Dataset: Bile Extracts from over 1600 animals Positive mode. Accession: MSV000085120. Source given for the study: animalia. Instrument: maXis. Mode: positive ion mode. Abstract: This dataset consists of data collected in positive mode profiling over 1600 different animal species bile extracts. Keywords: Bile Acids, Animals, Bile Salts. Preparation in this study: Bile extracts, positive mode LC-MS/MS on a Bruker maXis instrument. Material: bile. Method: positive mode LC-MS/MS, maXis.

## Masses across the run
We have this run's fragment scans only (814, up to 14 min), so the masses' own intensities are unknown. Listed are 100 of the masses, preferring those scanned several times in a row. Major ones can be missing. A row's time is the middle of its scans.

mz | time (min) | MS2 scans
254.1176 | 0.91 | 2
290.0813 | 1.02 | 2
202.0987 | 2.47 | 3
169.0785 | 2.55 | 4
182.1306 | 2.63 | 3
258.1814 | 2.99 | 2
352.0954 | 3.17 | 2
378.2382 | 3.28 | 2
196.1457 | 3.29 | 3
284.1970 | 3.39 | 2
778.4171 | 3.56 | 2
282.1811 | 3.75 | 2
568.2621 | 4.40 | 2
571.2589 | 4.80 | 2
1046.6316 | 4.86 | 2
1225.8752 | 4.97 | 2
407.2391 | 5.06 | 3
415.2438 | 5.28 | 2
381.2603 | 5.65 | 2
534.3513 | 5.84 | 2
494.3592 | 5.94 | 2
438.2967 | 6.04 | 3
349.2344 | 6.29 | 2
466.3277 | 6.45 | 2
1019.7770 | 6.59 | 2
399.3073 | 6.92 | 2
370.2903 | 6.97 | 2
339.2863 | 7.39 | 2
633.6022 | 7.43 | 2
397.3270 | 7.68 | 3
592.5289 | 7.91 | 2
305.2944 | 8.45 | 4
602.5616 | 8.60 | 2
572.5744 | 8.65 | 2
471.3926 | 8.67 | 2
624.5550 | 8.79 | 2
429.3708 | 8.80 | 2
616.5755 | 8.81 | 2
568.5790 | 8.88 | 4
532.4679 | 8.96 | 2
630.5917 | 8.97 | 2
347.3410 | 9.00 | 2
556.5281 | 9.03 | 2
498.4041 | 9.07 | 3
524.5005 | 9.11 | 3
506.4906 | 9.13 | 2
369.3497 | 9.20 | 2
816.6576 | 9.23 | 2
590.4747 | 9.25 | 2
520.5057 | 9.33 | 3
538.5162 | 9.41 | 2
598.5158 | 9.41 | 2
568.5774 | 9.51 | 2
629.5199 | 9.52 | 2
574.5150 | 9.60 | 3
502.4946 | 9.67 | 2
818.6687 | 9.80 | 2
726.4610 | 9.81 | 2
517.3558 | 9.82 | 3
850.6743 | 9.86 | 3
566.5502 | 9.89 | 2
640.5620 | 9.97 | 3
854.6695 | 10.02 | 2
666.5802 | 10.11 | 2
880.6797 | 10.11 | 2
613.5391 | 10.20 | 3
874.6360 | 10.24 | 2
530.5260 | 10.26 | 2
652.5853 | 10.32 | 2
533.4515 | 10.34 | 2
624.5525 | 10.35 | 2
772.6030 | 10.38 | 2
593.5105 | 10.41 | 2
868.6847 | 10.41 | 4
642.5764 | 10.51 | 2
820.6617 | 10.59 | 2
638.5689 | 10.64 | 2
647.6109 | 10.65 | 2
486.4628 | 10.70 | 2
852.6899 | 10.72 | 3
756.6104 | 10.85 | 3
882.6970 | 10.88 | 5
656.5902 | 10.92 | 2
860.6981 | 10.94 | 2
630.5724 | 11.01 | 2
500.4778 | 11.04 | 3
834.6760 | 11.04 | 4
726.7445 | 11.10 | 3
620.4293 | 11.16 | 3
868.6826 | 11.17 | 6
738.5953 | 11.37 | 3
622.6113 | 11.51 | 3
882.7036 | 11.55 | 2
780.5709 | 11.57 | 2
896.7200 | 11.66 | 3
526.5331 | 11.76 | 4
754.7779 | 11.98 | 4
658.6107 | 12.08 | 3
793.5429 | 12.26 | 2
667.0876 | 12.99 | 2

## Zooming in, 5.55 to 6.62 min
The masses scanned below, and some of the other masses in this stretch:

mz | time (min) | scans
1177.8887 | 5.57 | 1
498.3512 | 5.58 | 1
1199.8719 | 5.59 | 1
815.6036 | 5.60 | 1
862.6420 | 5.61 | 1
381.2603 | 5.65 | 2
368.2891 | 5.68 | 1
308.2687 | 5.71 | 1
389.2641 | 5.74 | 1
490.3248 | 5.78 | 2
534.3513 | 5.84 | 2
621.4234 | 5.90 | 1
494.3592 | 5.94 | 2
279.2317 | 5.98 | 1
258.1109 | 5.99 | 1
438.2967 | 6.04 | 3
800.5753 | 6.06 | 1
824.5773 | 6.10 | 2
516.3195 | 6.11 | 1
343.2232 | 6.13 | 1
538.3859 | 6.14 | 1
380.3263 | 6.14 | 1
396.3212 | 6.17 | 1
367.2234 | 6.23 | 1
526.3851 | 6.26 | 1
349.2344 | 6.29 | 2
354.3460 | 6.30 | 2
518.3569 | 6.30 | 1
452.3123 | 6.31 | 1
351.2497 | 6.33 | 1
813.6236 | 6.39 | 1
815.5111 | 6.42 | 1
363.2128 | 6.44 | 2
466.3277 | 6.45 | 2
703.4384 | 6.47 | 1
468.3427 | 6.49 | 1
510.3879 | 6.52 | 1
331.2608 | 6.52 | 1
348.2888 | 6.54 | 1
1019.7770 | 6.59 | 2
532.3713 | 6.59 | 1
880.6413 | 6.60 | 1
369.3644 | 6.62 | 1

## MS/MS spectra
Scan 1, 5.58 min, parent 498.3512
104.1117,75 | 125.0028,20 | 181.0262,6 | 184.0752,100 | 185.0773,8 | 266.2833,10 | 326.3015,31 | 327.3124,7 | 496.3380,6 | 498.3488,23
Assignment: Ion formula C24H53NO7P+; adduct and structure open.

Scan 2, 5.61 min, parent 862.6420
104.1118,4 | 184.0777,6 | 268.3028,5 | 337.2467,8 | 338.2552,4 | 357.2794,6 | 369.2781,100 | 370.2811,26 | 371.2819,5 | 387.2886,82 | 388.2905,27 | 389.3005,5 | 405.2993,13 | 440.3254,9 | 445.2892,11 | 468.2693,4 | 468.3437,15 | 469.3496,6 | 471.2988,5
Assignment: Best ion formula, uncertain: C50H88NO10+. This ion alone may not settle the call.
Assigned peaks: 445.2892 C34H37+ | 440.3254 C21H46NO8+ | 405.2993 C25H41O4+ | 387.2886 C25H39O3+ | 369.2781 C25H37O2+ | 357.2794 C24H37O2+ | 338.2552 C16H36NO6+ | 268.3028 C18H38N+ | 184.0777 C12H10NO+

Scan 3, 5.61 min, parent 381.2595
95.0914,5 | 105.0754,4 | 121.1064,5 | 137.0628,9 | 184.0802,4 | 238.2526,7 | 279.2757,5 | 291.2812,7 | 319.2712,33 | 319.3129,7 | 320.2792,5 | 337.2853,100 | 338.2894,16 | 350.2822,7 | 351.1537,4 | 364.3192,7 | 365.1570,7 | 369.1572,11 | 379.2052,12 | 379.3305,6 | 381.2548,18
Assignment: Best ion formula, uncertain: C20H38NaO5+. This ion alone may not settle the call. Much of the strong signal is not assigned to this ion.

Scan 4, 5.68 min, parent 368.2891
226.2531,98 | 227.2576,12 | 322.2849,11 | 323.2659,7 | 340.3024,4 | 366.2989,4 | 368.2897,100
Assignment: Neutral losses: CH2O2 to 322.2849. Formula candidates: C20H38N3O3+, score 0.43. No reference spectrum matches.

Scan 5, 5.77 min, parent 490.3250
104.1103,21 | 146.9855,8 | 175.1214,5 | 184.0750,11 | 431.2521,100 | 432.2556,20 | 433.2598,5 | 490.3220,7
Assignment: A weak lead: LPC O-15:0, C23H50NO6P, [M+Na]+.
Assigned peaks: 490.3220 C23H50NNaO6P+ (precursor) | 431.2521 C20H41NaO6P+ (loss of C3H9N) | 146.9855 C4H4O4P+

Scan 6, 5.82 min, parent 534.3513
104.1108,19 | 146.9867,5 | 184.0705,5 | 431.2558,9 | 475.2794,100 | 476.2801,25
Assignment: Likely formula C25H54NO7P ([M+Na]+, ion C25H54NNaO7P+). Class: Glycerophospholipids. This scan alone may not settle the call.
Candidates for C25H54NO7P [M+Na]+, with the chance of each: 1-O-(2-methoxyhexadecyl)-glycerol-3-phosphocholine, CCCCCCCCCCCCCCC(COCC(O)COP(=O)([O-])OCC[N+](C)(C)C)OC: 48% | CCCCCCCCCCCCCCCC(C)(O)OCC(O)COP(=O)([O-])OCC[N+](C)(C)C: 5% | CCCCCCCCCCCCCCCCOCC(COP(=O)([O-])OCC[N+](C)(C)C)OCO (in silico): 3% | other: 44%
Assigned peaks: 475.2794 C22H45NaO7P+ (loss of C3H9N) | 431.2558 C20H41NaO6P+

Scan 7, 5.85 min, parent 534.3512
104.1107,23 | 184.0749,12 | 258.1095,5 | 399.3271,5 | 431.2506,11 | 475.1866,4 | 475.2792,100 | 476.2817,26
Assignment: Tentatively 1-O-(2-methoxyhexadecyl)-glycerol-3-phosphocholine, CCCCCCCCCCCCCCC(COCC(O)COP(=O)([O-])OCC[N+](C)(C)C)OC or a related isomer (C25H54NO7P, [M+Na]+). Class: Glycerophospholipids.
Assigned peaks: 475.2792 C22H45NaO7P+ (loss of C3H9N) | 431.2506 C20H41NaO6P+

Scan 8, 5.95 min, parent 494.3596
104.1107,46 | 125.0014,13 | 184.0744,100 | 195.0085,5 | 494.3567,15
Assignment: Probably LPC O-17:1, C25H52NO6P, as [M+H]+.
Assigned peaks: 494.3567 C25H53NO6P+ (precursor) | 125.0014 C2H6O4P+

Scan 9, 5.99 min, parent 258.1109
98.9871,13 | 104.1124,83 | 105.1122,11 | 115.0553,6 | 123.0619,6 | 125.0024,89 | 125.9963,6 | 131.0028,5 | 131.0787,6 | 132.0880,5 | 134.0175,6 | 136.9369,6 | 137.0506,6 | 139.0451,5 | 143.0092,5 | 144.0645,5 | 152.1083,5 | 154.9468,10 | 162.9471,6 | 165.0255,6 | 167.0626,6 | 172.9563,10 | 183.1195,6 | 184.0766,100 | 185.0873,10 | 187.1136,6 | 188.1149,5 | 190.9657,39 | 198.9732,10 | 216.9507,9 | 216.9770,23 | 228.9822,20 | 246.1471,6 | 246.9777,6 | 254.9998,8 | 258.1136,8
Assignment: Best ion formula, uncertain: C8H21NO6P+. Much of the strong signal is not assigned to this ion.

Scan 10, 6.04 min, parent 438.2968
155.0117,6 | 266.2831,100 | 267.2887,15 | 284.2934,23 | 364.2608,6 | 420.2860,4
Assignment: C21H44NO6P, [M+H]+: LPE O-16:1 or an isomer (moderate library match). (ether lysophosphatidylethanolamine).
Assigned peaks: 420.2860 C21H43NO5P+ (loss of H2O) | 364.2608 C18H39NO4P+ (loss of C3H6O2) | 284.2934 C18H38NO+ | 266.2831 C18H36N+

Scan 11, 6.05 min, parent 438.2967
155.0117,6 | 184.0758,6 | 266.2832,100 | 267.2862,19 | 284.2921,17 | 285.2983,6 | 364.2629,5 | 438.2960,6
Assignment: Likely formula C21H44NO6P ([M+H]+, ion C21H45NO6P+). Class: Glycerophospholipids.
Assigned peaks: 438.2960 C21H45NO6P+ (precursor) | 364.2629 C18H39NO4P+ (loss of C3H6O2) | 284.2921 C18H38NO+ | 266.2832 C18H36N+

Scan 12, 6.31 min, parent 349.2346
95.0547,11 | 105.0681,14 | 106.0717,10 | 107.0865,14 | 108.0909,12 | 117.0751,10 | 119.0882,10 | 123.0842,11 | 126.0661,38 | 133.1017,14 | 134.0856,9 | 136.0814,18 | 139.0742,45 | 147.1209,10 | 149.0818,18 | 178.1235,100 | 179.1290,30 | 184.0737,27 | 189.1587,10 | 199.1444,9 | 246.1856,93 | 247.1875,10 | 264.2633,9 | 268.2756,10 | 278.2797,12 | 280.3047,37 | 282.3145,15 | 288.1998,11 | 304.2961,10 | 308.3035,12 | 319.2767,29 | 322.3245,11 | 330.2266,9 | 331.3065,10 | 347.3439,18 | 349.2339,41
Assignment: Best ion formula, uncertain: C21H33O4+. This scan alone may not settle the call.

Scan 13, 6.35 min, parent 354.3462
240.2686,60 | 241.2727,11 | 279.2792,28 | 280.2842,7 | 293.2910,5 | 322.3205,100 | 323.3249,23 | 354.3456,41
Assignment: Neutral losses: CH4O to 322.3205. Formula candidates: C21H44N3O+, score 0.39. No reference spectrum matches.

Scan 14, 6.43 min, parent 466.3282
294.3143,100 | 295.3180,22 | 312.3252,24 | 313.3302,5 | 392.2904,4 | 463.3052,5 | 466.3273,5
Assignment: Likely formula C23H48NO6P ([M+H]+, ion C23H49NO6P+). Class: Glycerophospholipids.
Candidates for C23H48NO6P [M+H]+, with the chance of each: CCCCCCCCC=CCCCCCCCCNCCOP(=O)(O)OCC(O)CO (in silico): 9% | other: 91%
Assigned peaks: 466.3273 C23H49NO6P+ (precursor) | 392.2904 C20H43NO4P+ (loss of C3H6O2) | 312.3252 C20H42NO+ | 294.3143 C20H40N+

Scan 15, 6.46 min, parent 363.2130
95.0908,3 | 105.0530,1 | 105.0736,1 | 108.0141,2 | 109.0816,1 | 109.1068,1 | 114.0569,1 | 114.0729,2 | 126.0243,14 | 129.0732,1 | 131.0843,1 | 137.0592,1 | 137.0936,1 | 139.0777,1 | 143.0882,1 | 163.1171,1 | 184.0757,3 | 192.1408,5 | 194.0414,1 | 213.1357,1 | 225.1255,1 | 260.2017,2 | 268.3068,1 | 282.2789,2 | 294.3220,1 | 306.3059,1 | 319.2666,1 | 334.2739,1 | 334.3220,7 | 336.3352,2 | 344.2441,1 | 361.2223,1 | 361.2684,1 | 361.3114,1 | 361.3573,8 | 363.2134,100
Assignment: Ion formula C19H32NaO5+; adduct and structure open. This ion alone may not settle the call.

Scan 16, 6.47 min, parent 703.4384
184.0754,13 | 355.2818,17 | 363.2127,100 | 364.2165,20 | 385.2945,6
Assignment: Best ion formula, uncertain: C38H64NaO10+. This ion alone may not settle the call.

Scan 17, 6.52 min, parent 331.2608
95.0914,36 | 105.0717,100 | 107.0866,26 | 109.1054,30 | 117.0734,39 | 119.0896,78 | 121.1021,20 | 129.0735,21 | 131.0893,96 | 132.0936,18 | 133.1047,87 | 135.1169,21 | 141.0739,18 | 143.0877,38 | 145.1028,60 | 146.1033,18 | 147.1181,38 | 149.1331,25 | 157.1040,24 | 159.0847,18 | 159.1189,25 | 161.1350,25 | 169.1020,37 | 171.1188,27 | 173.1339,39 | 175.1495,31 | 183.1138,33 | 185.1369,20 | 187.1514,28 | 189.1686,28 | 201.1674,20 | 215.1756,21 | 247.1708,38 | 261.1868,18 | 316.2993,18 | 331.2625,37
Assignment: Best ion formula, uncertain: C22H35O2+. This scan alone may not settle the call. Much of the strong signal is not assigned to this ion.

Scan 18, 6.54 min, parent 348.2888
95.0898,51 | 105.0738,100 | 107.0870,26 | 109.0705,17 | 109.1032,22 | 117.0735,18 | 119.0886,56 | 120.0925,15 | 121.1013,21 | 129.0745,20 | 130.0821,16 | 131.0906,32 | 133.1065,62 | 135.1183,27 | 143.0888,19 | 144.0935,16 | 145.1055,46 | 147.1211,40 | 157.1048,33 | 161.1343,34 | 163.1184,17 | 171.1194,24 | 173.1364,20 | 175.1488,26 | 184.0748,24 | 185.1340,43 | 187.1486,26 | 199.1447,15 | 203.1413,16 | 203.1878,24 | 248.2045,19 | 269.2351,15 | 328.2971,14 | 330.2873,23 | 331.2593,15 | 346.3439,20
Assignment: Ion formula C22H38NO2+; adduct and structure open. Much of the strong signal is not assigned to this ion.

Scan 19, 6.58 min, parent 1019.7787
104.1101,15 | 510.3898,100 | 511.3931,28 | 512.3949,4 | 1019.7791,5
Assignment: A weak lead: LPC O-18:0, C26H56NO6P, [2M+H]+. This ion alone may not settle the call.

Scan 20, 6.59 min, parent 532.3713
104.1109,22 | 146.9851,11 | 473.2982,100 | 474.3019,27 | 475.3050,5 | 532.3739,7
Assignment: Elutes with scan 19, and together they fit one molecule, C26H56NO6P, as [2M+H]+ there and [M+Na]+ here. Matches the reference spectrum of LPC O-18:0: C26H56NO6P, ion [M+Na]+. Branching and the place of the chain on the backbone are not determined. (ether lysophosphatidylcholine).
Assigned peaks: 532.3739 C26H56NNaO6P+ (precursor) | 473.2982 C23H47NaO6P+ (loss of C3H9N) | 146.9851 C4H4O4P+

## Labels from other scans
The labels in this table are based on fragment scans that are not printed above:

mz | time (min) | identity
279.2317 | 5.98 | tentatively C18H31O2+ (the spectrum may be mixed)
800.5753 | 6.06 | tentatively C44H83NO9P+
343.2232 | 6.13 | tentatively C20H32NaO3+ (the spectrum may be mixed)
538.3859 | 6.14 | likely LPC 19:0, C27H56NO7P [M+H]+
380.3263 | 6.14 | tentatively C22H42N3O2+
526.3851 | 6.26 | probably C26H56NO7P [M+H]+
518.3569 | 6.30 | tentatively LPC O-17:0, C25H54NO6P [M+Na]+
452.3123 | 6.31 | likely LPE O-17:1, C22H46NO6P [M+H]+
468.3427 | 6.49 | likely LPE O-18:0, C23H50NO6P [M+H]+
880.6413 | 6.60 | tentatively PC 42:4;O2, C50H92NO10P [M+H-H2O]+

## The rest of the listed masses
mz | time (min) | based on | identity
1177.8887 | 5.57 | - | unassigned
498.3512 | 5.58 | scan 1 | probably C24H53NO7P+
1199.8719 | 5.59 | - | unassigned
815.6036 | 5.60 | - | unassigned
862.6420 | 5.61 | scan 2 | tentatively C50H88NO10+
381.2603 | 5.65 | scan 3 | tentatively C20H38NaO5+ (the spectrum may be mixed)
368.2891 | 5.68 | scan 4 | unassigned
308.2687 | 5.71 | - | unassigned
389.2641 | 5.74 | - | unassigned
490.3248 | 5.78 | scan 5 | tentatively LPC O-15:0, C23H50NO6P [M+Na]+
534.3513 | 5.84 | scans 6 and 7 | tentatively 1-O-(2-methoxyhexadecyl)-glycerol-3-phosphocholine or an isomer, C25H54NO7P [M+Na]+
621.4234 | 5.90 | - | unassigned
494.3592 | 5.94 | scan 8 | likely LPC O-17:1, C25H52NO6P [M+H]+
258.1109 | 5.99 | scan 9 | tentatively C8H21NO6P+ (the spectrum may be mixed)
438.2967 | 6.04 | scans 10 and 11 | tentatively LPE O-16:1 or an isomer, C21H44NO6P [M+H]+
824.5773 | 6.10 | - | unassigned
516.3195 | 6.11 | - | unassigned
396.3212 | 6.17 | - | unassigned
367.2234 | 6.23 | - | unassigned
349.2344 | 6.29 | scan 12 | tentatively C21H33O4+
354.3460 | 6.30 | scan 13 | unassigned
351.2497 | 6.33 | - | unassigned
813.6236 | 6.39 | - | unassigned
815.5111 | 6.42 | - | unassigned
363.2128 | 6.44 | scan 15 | probably C19H32NaO5+
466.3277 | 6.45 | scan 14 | probably C23H48NO6P [M+H]+
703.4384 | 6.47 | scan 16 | tentatively C38H64NaO10+
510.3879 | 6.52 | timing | probably [M+H]+ of the molecule that gives 532.3713 (putatively LPC O-18:0)
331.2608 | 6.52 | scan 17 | tentatively C22H35O2+ (the spectrum may be mixed)
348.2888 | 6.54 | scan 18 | probably C22H38NO2+ (the spectrum may be mixed)
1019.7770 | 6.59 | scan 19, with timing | probably [2M+H]+ of the molecule that gives 532.3713 (putatively LPC O-18:0)
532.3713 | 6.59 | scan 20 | putatively LPC O-18:0, C26H56NO6P [M+Na]+
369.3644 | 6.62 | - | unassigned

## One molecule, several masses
- At 6.59 min, 3 masses probably come from one molecule, putatively LPC O-18:0 (C26H56NO6P): 532.3713 [M+Na]+, 510.3879 [M+H]+ and 1019.7770 [2M+H]+.